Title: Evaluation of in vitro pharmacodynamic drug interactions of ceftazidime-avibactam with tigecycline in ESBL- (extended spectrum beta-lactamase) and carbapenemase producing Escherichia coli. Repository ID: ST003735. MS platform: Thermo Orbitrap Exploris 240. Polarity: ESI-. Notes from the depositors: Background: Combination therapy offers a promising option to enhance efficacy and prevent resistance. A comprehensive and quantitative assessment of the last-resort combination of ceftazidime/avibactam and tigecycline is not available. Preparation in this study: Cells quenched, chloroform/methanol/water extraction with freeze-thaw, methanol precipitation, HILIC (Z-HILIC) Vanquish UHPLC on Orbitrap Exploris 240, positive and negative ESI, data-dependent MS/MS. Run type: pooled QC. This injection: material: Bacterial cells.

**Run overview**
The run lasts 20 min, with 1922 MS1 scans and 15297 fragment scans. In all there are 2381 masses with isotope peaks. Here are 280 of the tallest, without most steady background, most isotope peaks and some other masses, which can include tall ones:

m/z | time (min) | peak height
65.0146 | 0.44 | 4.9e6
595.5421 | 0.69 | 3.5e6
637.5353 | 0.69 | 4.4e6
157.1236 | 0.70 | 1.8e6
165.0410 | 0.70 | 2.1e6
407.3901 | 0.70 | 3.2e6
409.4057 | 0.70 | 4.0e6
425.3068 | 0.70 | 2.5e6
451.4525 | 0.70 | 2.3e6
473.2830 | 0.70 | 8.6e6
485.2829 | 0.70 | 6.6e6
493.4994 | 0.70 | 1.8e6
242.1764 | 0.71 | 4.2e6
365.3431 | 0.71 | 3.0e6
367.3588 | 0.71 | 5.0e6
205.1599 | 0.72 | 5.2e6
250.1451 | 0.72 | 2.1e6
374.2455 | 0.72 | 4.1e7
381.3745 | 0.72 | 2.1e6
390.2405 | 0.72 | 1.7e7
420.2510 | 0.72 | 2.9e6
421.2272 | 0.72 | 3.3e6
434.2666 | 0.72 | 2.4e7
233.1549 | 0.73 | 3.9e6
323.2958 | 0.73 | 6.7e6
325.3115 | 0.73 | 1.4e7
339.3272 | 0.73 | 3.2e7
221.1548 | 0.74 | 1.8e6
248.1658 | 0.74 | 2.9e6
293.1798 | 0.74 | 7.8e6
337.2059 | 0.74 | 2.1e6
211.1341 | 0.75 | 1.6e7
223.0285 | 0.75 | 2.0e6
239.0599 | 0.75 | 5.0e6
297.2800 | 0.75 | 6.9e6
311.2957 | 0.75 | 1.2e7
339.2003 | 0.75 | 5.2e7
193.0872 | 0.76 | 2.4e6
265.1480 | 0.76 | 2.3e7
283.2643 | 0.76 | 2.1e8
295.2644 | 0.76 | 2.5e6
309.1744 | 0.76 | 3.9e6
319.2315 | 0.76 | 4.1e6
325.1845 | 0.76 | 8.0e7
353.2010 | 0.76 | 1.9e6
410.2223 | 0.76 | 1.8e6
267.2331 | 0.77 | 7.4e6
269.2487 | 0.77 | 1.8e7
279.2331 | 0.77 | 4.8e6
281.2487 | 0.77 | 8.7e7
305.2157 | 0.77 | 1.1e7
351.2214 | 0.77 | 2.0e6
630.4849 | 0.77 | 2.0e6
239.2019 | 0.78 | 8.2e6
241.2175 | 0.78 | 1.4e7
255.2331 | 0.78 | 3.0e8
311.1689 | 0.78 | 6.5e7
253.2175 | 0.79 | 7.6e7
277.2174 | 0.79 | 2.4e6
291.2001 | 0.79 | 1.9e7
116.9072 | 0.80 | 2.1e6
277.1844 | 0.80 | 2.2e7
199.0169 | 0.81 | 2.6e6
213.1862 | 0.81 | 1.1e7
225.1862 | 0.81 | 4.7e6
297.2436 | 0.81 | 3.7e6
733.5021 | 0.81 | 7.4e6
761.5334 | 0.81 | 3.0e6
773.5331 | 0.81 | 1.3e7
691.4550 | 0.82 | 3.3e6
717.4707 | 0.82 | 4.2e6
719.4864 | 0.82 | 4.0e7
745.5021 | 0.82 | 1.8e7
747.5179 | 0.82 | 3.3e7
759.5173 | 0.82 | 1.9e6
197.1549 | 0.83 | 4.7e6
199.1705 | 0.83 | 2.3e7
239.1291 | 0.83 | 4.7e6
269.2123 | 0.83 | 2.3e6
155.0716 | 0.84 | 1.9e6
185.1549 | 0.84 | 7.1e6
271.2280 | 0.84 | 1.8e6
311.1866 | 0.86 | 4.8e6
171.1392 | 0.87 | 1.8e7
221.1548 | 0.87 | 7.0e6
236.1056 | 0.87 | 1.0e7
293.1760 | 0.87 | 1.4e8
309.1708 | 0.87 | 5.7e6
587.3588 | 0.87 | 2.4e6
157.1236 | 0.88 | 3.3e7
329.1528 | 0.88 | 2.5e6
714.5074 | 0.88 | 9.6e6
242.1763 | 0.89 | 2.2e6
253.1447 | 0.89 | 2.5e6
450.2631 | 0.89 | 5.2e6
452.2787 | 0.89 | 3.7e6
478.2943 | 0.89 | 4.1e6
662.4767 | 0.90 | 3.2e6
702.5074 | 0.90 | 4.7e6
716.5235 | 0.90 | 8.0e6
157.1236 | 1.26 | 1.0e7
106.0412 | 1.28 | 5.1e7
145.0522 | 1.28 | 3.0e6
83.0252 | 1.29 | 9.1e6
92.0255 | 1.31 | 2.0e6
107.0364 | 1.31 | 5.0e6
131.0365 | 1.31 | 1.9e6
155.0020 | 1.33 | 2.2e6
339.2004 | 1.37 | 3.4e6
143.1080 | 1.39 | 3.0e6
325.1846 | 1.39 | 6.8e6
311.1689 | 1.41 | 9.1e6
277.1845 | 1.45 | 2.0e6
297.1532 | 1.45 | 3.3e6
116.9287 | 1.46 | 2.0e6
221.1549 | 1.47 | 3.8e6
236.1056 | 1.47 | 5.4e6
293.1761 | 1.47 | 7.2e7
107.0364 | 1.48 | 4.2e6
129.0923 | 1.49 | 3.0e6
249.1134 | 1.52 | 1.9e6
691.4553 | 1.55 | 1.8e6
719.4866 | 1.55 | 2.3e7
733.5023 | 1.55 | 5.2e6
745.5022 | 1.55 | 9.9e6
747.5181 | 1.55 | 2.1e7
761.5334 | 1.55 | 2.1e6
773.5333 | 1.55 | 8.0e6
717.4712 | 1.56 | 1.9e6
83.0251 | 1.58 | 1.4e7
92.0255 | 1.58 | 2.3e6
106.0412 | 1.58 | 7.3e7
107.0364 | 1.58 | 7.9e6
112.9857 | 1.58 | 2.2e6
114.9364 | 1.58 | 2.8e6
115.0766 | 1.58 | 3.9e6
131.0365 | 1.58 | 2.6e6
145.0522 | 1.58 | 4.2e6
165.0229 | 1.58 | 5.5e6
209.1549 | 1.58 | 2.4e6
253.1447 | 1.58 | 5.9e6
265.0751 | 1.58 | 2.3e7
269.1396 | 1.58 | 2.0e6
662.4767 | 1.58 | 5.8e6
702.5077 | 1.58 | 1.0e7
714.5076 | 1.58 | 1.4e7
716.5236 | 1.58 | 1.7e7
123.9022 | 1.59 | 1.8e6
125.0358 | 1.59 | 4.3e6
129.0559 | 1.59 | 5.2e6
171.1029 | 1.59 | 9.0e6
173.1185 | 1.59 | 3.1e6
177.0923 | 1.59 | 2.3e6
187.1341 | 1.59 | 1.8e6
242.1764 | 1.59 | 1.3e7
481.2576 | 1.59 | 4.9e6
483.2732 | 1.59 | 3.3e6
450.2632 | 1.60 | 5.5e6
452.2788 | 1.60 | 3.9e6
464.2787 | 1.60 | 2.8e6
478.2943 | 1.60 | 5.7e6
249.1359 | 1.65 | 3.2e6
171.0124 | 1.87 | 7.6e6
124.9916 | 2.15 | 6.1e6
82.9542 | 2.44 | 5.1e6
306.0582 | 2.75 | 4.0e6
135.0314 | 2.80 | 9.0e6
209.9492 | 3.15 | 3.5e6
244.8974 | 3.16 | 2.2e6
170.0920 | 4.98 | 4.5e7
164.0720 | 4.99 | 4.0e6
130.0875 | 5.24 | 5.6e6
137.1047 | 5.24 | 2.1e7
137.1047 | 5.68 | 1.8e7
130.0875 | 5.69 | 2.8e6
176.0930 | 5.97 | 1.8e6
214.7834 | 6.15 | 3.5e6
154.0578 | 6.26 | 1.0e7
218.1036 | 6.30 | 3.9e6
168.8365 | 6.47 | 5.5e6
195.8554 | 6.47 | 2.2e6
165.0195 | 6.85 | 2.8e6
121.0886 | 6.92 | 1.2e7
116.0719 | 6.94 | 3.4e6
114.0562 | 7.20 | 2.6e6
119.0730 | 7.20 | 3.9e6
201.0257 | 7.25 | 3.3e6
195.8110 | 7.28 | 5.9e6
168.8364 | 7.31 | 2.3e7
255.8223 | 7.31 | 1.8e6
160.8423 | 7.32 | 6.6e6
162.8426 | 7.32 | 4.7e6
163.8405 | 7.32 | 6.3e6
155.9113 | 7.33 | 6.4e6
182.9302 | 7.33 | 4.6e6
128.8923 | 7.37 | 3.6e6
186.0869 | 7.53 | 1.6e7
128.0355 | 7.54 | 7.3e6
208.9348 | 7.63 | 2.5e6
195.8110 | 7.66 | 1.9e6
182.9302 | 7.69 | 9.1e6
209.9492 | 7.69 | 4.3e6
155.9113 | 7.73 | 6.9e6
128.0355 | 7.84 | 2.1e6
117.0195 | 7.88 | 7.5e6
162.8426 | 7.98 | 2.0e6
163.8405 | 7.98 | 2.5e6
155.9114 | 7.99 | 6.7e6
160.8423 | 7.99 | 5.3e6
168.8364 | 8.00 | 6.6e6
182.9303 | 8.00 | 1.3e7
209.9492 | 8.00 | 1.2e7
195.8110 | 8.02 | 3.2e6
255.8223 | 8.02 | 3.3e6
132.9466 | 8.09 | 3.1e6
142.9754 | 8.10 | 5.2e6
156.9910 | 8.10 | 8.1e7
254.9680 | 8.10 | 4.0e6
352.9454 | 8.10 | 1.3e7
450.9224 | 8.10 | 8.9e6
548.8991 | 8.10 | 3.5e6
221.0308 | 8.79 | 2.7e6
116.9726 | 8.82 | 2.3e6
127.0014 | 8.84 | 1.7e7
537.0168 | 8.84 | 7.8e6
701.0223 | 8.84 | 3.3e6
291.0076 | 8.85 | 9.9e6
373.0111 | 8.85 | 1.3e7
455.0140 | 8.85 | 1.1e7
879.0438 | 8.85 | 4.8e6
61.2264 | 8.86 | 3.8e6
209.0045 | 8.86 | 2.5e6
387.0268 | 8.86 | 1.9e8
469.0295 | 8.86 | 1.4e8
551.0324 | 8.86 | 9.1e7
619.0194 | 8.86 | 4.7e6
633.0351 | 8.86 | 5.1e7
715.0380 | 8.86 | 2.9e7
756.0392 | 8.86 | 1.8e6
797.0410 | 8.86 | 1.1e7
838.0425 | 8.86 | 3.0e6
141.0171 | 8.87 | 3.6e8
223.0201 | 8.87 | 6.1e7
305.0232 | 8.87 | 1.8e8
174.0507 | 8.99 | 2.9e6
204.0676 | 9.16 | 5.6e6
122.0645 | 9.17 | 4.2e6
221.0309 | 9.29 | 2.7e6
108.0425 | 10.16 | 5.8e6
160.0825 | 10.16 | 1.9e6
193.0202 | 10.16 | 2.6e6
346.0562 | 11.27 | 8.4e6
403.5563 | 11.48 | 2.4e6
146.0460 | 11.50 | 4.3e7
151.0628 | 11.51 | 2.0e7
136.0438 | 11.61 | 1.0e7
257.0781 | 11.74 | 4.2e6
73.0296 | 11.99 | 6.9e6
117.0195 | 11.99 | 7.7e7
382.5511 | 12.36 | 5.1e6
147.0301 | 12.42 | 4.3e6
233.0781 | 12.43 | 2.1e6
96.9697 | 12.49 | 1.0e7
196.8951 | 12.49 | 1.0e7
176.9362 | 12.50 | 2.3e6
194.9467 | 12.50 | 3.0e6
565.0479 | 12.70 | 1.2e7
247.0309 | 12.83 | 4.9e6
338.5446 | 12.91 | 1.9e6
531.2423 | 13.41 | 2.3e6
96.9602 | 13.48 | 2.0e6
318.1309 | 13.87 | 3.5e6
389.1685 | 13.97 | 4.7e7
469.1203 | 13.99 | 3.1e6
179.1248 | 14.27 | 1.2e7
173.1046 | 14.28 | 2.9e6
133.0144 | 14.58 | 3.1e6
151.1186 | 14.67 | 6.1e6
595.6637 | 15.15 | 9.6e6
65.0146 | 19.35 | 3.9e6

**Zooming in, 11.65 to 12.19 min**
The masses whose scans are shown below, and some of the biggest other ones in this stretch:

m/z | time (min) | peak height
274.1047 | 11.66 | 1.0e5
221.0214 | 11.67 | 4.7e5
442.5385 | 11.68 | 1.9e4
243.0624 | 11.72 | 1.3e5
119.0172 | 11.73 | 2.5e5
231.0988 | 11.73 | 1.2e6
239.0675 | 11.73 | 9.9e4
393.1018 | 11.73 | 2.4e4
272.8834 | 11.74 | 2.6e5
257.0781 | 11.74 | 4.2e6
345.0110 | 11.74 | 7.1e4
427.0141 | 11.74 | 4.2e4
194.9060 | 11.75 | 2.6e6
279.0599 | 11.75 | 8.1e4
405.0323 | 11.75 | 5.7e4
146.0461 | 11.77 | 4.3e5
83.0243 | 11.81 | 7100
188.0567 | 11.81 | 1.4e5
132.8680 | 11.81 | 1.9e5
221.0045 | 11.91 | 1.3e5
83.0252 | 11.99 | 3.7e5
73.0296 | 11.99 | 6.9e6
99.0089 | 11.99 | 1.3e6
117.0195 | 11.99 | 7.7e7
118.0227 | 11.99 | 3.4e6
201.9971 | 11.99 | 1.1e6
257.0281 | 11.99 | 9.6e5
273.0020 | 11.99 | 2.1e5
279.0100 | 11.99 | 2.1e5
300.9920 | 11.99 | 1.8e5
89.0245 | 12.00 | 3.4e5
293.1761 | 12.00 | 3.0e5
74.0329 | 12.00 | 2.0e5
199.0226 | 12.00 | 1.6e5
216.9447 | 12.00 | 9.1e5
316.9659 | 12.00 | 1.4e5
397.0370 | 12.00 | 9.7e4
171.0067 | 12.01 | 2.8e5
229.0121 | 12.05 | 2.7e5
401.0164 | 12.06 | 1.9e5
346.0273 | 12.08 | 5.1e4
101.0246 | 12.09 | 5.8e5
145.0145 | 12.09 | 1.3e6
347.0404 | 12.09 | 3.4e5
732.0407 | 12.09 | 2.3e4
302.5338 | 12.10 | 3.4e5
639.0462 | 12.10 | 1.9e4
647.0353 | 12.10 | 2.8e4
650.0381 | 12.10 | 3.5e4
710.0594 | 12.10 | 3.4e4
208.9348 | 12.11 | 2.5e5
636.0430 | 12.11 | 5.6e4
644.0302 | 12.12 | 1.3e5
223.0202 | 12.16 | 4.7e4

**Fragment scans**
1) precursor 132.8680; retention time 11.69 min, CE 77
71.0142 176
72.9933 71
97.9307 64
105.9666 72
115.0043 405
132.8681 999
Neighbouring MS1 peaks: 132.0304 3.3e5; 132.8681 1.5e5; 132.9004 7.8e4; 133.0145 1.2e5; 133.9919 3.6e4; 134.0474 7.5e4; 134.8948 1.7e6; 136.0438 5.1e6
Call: No confident match or formula. The spectrum may be mixed.

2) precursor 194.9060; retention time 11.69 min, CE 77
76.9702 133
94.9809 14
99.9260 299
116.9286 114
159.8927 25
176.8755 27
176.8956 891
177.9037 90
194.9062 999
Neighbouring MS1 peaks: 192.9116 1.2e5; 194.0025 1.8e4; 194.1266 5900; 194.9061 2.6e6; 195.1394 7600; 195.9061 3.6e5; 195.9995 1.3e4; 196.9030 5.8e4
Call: Likely inorganic or metal-containing ion. Confidence 0.80.

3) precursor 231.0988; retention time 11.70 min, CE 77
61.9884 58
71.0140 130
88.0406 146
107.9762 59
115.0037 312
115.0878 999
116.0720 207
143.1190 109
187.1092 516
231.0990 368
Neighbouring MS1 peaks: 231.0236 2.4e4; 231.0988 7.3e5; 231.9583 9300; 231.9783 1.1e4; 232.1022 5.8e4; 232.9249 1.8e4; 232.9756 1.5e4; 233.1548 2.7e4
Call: The ion is C9H15N2O5-. Confidence 1.00. Likely class: Carboxylic acids and derivatives.
Annotated peaks:
- 71.0140 C3H3O2- loss of C6H12N2O3
- 88.0406 C3H6NO2- loss of C6H9NO3
- 115.0037 C4H3O4- loss of C5H12N2O
- 115.0878 C5H11N2O- loss of C4H4O4
- 116.0720 C5H10NO2- loss of C4H5NO3
- 143.1190 C7H15N2O- loss of C2O4
- 187.1092 C8H15N2O3- loss of CO2
- 231.0990 C9H15N2O5- (precursor)

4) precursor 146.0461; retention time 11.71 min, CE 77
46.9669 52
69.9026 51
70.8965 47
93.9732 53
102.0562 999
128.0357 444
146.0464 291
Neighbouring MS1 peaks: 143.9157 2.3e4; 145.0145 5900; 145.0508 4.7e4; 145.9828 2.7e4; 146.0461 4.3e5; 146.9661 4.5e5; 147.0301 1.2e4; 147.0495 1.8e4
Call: C5H8NO4-; most likely C5H9NO4 as [M-H]-. No structure assigned. Confidence 0.98.
Annotated peaks:
- 102.0562 C4H8NO2- loss of CO2
- 128.0357 C5H6NO3- loss of H2O
- 146.0464 C5H8NO4- (precursor)
Ranked candidates for C5H9NO4 [M-H]-:
- 0.21 glutamic acid, NC(CCC(=O)O)C(=O)O
- 0.05 threo-beta-Methylaspartic acid, CC(C(=O)O)C(N)C(=O)O
- 0.74 something else

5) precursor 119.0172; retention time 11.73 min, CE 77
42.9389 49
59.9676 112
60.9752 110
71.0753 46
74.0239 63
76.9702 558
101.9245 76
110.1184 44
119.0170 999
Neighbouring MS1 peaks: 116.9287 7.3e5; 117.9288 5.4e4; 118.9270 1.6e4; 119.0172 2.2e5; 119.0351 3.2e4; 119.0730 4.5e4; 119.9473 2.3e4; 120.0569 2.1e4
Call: Ion formula probably C4H7O2S-. Confidence 0.51. Likely class: Sulfonyls.
Annotated peaks:
- 60.9752 CHOS- loss of C3H6O
- 76.9702 CHO2S- loss of C3H6
- 119.0170 C4H7O2S- (precursor)

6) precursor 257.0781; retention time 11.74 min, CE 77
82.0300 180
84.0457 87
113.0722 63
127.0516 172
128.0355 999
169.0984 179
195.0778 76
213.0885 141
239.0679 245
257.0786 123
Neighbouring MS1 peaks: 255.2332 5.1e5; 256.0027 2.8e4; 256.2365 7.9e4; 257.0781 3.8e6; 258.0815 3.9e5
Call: The ion is C10H13N2O6-. Confidence 1.00. Likely class: Carboxylic acids and derivatives.
Annotated peaks:
- 82.0300 C4H4NO- loss of C6H9NO5
- 84.0457 C4H6NO- loss of C6H7NO5
- 113.0722 C5H9N2O- loss of C5H4O5
- 127.0516 C5H7N2O2- loss of C5H6O4
- 128.0355 C5H6NO3- loss of C5H7NO3
- 169.0984 C8H13N2O2- loss of C2O4
- 195.0778 C9H11N2O3- loss of CH2O3
- 213.0885 C9H13N2O4- loss of CO2
- 239.0679 C10H11N2O5- loss of H2O
- 257.0786 C10H13N2O6- (precursor)

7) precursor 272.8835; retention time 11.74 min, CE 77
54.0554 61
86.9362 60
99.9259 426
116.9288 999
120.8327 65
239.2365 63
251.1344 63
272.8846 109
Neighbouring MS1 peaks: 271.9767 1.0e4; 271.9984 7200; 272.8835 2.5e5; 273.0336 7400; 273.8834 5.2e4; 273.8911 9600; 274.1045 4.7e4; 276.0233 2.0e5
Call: Likely inorganic or metal-containing ion. A better scan would help confirm this. Confidence 0.78.

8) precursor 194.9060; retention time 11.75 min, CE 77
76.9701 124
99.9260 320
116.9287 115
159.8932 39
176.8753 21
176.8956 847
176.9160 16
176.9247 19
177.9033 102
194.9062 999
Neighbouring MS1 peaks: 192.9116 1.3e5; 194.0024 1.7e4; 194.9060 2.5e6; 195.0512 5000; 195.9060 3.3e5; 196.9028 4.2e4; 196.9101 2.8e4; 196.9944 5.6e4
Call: Likely inorganic or metal-containing ion. Confidence 0.80.

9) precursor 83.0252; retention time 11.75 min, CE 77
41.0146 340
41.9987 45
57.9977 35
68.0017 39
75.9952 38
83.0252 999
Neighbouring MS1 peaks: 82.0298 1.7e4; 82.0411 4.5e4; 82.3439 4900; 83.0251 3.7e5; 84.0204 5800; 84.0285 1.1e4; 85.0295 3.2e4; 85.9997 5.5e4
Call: C3H3N2O-; most likely C3H4N2O as [M-H]-. No structure assigned. Confidence 0.98.
Annotated peaks:
- 41.9987 CNO- loss of C2H3N
- 68.0017 C2N2O-•
- 83.0252 C3H3N2O- (precursor)
Ranked candidates for C3H4N2O [M-H]-:
- 0.37 N-cyanoacetamide, CC(=O)NC#N
- 0.63 something else

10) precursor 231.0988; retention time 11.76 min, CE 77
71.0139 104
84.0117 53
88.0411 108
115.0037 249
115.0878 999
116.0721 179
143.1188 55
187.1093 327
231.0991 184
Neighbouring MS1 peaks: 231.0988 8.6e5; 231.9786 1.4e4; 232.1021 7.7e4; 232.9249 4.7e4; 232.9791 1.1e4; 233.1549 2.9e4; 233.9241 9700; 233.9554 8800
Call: The ion is C9H15N2O5-. Confidence 1.00. Likely class: Carboxylic acids and derivatives.
Annotated peaks:
- 71.0139 C3H3O2- loss of C6H12N2O3
- 88.0411 C3H6NO2- loss of C6H9NO3
- 115.0037 C4H3O4- loss of C5H12N2O
- 115.0878 C5H11N2O- loss of C4H4O4
- 116.0721 C5H10NO2- loss of C4H5NO3
- 143.1188 C7H15N2O- loss of C2O4
- 187.1093 C8H15N2O3- loss of CO2
- 231.0991 C9H15N2O5- (precursor)

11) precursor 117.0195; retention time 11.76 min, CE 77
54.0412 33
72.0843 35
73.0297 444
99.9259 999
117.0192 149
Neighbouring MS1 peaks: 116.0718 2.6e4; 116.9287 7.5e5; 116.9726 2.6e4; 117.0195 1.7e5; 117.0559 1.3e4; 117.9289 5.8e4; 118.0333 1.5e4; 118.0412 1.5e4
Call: The ion is C4H5O4-. The spectrum may be mixed.

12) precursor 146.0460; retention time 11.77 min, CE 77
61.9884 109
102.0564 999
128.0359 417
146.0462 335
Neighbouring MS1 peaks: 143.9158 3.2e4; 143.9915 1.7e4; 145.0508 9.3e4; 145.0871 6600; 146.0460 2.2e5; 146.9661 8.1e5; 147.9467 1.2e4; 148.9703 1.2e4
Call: The ion is C5H8NO4-. Confidence 1.00. Likely class: Carboxylic acids and derivatives.
Annotated peaks:
- 102.0564 C4H8NO2- loss of CO2
- 128.0359 C5H6NO3- loss of H2O
- 146.0462 C5H8NO4- (precursor)

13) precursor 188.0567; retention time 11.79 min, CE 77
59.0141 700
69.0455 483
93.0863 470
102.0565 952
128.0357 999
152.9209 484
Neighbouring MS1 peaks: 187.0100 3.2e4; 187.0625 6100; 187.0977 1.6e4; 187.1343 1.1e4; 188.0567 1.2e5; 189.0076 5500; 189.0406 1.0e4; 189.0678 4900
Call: The ion is C7H10NO5-. Confidence 1.00. Likely class: Carboxylic acids and derivatives.
Annotated peaks:
- 59.0141 C2H3O2- loss of C5H7NO3
- 102.0565 C4H8NO2- loss of C3H2O3
- 128.0357 C5H6NO3- loss of C2H4O2

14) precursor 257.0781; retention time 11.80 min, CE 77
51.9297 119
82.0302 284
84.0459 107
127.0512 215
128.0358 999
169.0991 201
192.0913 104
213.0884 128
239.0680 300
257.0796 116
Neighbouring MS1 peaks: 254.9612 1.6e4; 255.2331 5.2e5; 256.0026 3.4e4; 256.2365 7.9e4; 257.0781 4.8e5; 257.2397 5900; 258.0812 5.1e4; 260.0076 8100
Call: The ion is C10H13N2O6-. Confidence 1.00. Likely class: Carboxylic acids and derivatives.
Annotated peaks:
- 82.0302 C4H4NO- loss of C6H9NO5
- 84.0459 C4H6NO- loss of C6H7NO5
- 127.0512 C5H7N2O2- loss of C5H6O4
- 128.0358 C5H6NO3- loss of C5H7NO3
- 169.0991 C8H13N2O2- loss of C2O4
- 213.0884 C9H13N2O4- loss of CO2
- 239.0680 C10H11N2O5- loss of H2O
- 257.0796 C10H13N2O6- (precursor)

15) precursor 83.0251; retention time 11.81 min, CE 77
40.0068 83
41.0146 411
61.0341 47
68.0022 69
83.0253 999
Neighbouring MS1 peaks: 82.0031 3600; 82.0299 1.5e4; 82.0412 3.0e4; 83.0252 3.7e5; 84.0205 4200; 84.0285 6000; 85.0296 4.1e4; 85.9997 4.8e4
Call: C3H3N2O-; most likely C3H4N2O as [M-H]-. No structure assigned. Confidence 0.99.
Annotated peaks:
- 68.0022 C2N2O-•
- 83.0253 C3H3N2O- (precursor)
Ranked candidates for C3H4N2O [M-H]-:
- 0.43 N-cyanoacetamide, CC(=O)NC#N
- 0.57 something else

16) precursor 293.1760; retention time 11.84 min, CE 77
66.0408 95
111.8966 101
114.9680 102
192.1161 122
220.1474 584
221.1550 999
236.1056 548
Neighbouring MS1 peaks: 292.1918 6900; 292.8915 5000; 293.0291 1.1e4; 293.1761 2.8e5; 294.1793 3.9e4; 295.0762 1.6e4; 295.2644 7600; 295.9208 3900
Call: Precursor ion composition C17H25O4-; no structure assigned.
Annotated peaks:
- 192.1161 C12H16O2-•
- 220.1474 C14H20O2-•
- 221.1550 C14H21O2- loss of C3H4O2
- 236.1056 C13H16O4-•

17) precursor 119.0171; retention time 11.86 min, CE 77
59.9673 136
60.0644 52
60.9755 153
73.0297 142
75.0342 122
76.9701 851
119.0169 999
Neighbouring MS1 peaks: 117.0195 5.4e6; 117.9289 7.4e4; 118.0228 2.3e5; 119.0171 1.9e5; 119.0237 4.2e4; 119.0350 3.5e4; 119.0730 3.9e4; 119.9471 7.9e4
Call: Ion formula probably C4H7O2S-. Confidence 0.51. Likely class: Sulfonyls.
Annotated peaks:
- 60.9755 CHOS- loss of C3H6O
- 73.0297 C3H5O2- loss of CH2S
- 76.9701 CHO2S- loss of C3H6
- 119.0169 C4H7O2S- (precursor)

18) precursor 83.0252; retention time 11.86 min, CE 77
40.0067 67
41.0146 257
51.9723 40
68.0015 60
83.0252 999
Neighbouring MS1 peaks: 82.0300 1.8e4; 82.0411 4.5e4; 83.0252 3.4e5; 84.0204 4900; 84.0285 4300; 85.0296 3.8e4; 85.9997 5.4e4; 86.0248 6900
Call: C3H3N2O-; most likely C3H4N2O as [M-H]-. No structure assigned. Confidence 0.99.
Annotated peaks:
- 68.0015 C2N2O-•
- 83.0252 C3H3N2O- (precursor)
Ranked candidates for C3H4N2O [M-H]-:
- 0.43 N-cyanoacetamide, CC(=O)NC#N
- 0.57 something else

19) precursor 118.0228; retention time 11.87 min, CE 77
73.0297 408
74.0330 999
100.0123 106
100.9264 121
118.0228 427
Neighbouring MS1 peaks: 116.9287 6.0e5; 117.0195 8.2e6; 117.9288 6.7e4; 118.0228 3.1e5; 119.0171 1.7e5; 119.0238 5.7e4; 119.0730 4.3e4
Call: The ion is C4H5O4-. What was isolated is the M+1 isotope of that ion.

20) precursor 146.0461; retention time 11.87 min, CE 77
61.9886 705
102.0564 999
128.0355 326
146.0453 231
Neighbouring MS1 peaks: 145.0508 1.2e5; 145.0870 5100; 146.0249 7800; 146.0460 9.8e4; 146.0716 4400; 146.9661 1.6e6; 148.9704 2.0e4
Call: The ion is C5H8NO4-. Confidence 1.00. Likely class: Carboxylic acids and derivatives.
Annotated peaks:
- 102.0564 C4H8NO2- loss of CO2
- 128.0355 C5H6NO3- loss of H2O
- 146.0453 C5H8NO4- (precursor)

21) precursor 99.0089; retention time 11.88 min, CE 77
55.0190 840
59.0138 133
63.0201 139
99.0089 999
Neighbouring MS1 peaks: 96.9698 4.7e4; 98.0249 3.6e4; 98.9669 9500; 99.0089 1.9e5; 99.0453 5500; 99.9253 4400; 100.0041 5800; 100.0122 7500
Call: C4H3O3-; most likely C4H4O3 as [M-H]-. No structure assigned. Confidence 0.95.
Annotated peaks:
- 55.0190 C3H3O- loss of CO2
- 99.0089 C4H3O3- (precursor)
Ranked candidates for C4H4O3 [M-H]-:
- 0.34 Succinic anhydride, O=C1CCC(=O)O1
- 0.66 something else

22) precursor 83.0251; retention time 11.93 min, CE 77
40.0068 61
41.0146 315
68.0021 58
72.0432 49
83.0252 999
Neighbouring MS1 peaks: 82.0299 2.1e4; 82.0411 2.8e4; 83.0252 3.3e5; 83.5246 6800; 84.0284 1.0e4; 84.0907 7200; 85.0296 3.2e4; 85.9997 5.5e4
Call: C3H3N2O-; most likely C3H4N2O as [M-H]-. No structure assigned. Confidence 0.98.
Annotated peaks:
- 68.0021 C2N2O-•
- 83.0252 C3H3N2O- (precursor)
Ranked candidates for C3H4N2O [M-H]-:
- 0.43 N-cyanoacetamide, CC(=O)NC#N
- 0.57 something else

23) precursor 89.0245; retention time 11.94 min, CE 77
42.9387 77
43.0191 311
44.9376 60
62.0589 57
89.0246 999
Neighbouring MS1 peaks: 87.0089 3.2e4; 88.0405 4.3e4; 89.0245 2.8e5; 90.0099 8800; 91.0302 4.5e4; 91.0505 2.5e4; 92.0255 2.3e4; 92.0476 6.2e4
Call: The ion is C3H5O3-. Confidence 1.00.
Annotated peaks:
- 43.0191 C2H3O- loss of CH2O2
- 89.0246 C3H5O3- (precursor)

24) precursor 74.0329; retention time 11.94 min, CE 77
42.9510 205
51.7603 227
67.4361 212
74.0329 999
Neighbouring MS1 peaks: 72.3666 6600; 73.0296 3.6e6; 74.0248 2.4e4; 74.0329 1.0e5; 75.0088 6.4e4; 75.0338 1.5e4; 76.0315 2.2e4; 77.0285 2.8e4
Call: The ion is C3H5O2-. What was isolated is the M+1 isotope of that ion.

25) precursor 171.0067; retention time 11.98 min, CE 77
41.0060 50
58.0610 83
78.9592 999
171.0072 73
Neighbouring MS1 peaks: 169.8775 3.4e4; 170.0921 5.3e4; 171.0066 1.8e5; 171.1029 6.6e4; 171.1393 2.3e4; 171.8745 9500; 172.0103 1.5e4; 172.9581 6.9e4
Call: C3H8O6P-; most likely C3H9O6P as [M-H]-. No structure assigned. Confidence 0.97.
Annotated peaks:
- 78.9592 O3P- loss of C3H8O3
- 171.0072 C3H8O6P- (precursor)
Ranked candidates for C3H9O6P [M-H]-:
- 0.36 Glycerol 3-phosphate, O=P(O)(O)OCC(O)CO
- 0.11 Glycerol 2-phosphate, O=P(O)(O)OC(CO)CO
- 0.05 dimethoxymethyl dihydrogen phosphate, COC(OC)OP(=O)(O)O
- 0.48 something else

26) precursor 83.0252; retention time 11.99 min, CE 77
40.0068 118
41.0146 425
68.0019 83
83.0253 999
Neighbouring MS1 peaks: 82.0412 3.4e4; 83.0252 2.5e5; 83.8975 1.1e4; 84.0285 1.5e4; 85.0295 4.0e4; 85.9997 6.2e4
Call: C3H3N2O-; most likely C3H4N2O as [M-H]-. No structure assigned. Confidence 0.99.
Annotated peaks:
- 68.0019 C2N2O-•
- 83.0253 C3H3N2O- (precursor)
Ranked candidates for C3H4N2O [M-H]-:
- 0.43 N-cyanoacetamide, CC(=O)NC#N
- 0.57 something else

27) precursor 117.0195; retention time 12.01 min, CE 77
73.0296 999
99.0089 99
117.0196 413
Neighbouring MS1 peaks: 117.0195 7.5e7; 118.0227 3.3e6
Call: C4H5O4-; most likely C4H6O4 as [M-H]-. No structure assigned. Confidence 0.99.
Annotated peaks:
- 73.0296 C3H5O2- loss of CO2
- 99.0089 C4H3O3- loss of H2O
- 117.0196 C4H5O4- (precursor)
Ranked candidates for C4H6O4 [M-H]-:
- 0.36 Succinic acid, O=C(O)CCC(=O)O
- 0.64 something else

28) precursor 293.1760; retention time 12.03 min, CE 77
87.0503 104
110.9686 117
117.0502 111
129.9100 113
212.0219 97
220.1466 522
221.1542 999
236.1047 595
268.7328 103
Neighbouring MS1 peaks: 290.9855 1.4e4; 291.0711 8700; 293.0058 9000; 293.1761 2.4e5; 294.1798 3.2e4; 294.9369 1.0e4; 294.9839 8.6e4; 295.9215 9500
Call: C17H25O4-; most likely C17H26O4 as [M-H]-. No structure assigned. Confidence 0.94.
Annotated peaks:
- 220.1466 C14H20O2-•
- 221.1542 C14H21O2- loss of C3H4O2
- 236.1047 C13H16O4-•
Ranked candidates for C17H26O4 [M-H]-:
- 0.11 CC(C)(C)C1=CC(O)(CCC(=O)O)C=C(C(C)(C)C)C1=O
- 0.08 (3,5-ditert-butyl-4-hydroxyphenyl) 3-hydroxypropanoate, CC(C)(C)c1cc(OC(=O)CCO)cc(C(C)(C)C)c1O
- 0.81 something else

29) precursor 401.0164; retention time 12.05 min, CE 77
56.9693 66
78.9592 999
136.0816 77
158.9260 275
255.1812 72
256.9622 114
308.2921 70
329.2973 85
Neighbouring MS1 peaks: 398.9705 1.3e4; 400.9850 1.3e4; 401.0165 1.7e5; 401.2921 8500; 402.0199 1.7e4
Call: Tentatively TDP, Cc1cn(C2CC(O)C(COP(=O)(O)OP(=O)(O)O)O2)c(=O)[nH]c1=O (C10H16N2O11P2, [M-H]-). A better scan would help confirm this. Confidence 0.57.
Annotated peaks:
- 78.9592 O3P-
- 256.9622 C5H7O8P2- loss of C5H8N2O3
Ranked candidates for C10H16N2O11P2 [M-H]-:
- 0.57 TDP, Cc1cn(C2CC(O)C(COP(=O)(O)OP(=O)(O)O)O2)c(=O)[nH]c1=O
- 0.14 Thymidine-3',5'-diphosphate, Cc1cn(C2CC(OP(=O)(O)O)C(COP(=O)(O)O)O2)c(=O)[nH]c1=O
- 0.11 Cc1cn(C2CC(OP(=O)(O)OP(=O)(O)O)C(CO)O2)c(=O)[nH]c1=O
- 0.18 something else

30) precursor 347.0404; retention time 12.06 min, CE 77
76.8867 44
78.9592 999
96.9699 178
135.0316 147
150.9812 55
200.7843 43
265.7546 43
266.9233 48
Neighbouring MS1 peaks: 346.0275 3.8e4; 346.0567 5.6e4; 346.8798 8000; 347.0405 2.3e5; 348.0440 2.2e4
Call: [M-H]- of C10H13N4O8P: Inosine-5'-monophosphate, O=c1nc[nH]c2c1ncn2C1OC(COP(=O)(O)O)C(O)C1O. Confidence 0.90. Likely class: Purine nucleotides.
Annotated peaks:
- 78.9592 O3P- metaphosphate
- 96.9699 H2O4P- dihydrogen phosphate
- 135.0316 C5H3N4O-
Ranked candidates for C10H13N4O8P [M-H]-:
- 0.90 Inosine-5'-monophosphate, O=c1nc[nH]c2c1ncn2C1OC(COP(=O)(O)O)C(O)C1O
- 0.10 something else

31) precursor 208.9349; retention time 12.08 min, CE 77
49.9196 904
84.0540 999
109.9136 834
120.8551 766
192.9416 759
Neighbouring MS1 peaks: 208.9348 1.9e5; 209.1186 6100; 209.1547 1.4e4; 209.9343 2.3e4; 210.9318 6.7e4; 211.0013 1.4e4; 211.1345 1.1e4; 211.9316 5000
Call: Likely inorganic or metal-containing ion. Confidence 0.65.

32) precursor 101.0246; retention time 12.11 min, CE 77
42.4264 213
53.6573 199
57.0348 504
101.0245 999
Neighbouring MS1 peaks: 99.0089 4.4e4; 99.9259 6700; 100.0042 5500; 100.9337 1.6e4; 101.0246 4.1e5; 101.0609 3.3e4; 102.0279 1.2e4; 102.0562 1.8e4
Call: C4H5O3-; most likely C4H6O3 as [M-H]-. No structure assigned. A better scan would help confirm this. Confidence 0.76.
Annotated peaks:
- 57.0348 C3H5O- loss of CO2
- 101.0245 C4H5O3- (precursor)
Ranked candidates for C4H6O3 [M-H]-:
- 0.14 Acetoacetic acid, CC(=O)CC(=O)O
- 0.12 Succinic acid semialdehyde, O=CCCC(=O)O
- 0.04 2-hydroxy-2-butenoic acid, CC=C(O)C(=O)O
- 0.03 Methylmalonic acid semialdehyde, CC(C=O)C(=O)O
- 0.67 something else

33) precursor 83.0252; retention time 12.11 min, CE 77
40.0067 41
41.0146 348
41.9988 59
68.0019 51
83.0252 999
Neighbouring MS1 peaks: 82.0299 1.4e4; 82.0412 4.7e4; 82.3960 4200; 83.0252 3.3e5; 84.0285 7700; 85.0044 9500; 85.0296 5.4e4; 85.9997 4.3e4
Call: C3H3N2O-; most likely C3H4N2O as [M-H]-. No structure assigned. Confidence 0.98.
Annotated peaks:
- 41.9988 CNO- loss of C2H3N
- 68.0019 C2N2O-•
- 83.0252 C3H3N2O- (precursor)
Ranked candidates for C3H4N2O [M-H]-:
- 0.43 N-cyanoacetamide, CC(=O)NC#N
- 0.57 something else

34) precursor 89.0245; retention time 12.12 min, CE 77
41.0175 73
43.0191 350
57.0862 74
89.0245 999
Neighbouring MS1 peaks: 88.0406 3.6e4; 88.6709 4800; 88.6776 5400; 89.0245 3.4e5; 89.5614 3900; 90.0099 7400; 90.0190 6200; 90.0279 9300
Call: The ion is C3H5O3-. Confidence 1.00.
Annotated peaks:
- 43.0191 C2H3O- loss of CH2O2
- 89.0245 C3H5O3- (precursor)

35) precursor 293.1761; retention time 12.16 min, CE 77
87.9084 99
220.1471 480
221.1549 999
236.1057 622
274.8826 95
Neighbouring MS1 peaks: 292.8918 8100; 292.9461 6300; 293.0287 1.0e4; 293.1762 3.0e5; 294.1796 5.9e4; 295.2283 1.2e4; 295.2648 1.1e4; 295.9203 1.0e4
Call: Formula candidates: C17H25O4- 0.85.

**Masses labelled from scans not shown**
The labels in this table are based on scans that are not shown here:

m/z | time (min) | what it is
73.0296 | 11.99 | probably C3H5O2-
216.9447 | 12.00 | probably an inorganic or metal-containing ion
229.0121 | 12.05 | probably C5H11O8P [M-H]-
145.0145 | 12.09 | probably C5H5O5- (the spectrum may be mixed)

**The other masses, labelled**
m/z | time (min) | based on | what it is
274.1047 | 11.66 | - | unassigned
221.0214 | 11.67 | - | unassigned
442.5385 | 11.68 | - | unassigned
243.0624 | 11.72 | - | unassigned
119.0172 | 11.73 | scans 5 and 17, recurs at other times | tentatively C4H7O2S- (perhaps background, or a peak's tail)
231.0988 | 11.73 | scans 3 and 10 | C9H15N2O5-
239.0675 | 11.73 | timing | probably an in-source fragment of the molecule that gives 257.0781 (C10H13N2O6-)
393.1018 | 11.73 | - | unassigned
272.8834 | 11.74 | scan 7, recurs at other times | probably an inorganic or metal-containing ion (perhaps background, or a peak's tail)
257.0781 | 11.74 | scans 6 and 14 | C10H13N2O6-
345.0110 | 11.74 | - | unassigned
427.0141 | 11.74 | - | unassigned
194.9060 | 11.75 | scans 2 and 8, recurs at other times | probably an inorganic or metal-containing ion (perhaps background, or a peak's tail)
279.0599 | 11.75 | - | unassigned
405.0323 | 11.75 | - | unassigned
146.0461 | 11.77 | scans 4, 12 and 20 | probably C5H9NO4 [M-H]-
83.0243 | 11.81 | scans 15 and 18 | probably C3H4N2O [M-H]-
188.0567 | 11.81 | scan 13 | C7H10NO5-
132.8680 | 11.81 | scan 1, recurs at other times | unassigned (perhaps background, or a peak's tail)
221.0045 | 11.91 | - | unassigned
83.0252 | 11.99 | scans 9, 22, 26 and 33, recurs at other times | probably C3H4N2O [M-H]- (perhaps background, or a peak's tail)
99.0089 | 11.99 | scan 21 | probably C4H4O3 [M-H]-
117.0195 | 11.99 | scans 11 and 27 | probably C4H6O4 [M-H]-
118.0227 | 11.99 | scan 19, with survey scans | probably an isotope peak of 117.0195
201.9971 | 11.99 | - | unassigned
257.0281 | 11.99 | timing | probably [2M+Na-2H]- of the molecule that gives 117.0195 (C4H6O4)
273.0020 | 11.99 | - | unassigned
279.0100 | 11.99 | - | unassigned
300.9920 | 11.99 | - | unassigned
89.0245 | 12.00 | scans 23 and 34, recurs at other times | C3H5O3- (perhaps background, or a peak's tail)
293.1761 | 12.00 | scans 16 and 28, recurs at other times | probably C17H26O4 [M-H]- (perhaps background, or a peak's tail)
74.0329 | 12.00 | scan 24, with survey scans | probably an isotope peak of 73.0296
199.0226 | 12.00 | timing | probably [M-H+CH3COONa]- of the molecule that gives 117.0195 (C4H6O4)
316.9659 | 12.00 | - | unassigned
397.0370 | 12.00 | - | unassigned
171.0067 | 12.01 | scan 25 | probably C3H9O6P [M-H]-
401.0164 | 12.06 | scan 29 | tentatively TDP, C10H16N2O11P2 [M-H]-
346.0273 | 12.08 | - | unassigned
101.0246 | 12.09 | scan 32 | probably C4H6O3 [M-H]-
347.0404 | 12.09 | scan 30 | Inosine-5'-monophosphate, C10H13N4O8P [M-H]-
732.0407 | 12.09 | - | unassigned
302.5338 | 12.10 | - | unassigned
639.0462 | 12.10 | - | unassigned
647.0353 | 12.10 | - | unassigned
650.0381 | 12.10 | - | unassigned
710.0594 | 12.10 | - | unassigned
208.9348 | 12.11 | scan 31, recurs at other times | probably an inorganic or metal-containing ion (perhaps background, or a peak's tail)
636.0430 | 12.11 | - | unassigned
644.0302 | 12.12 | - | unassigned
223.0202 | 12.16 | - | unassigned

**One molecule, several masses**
- At 11.99 min, 3 masses probably come from one molecule, C4H6O4: 117.0195 [M-H]-, 199.0226 [M-H+CH3COONa]- and 257.0281 [2M+Na-2H]-.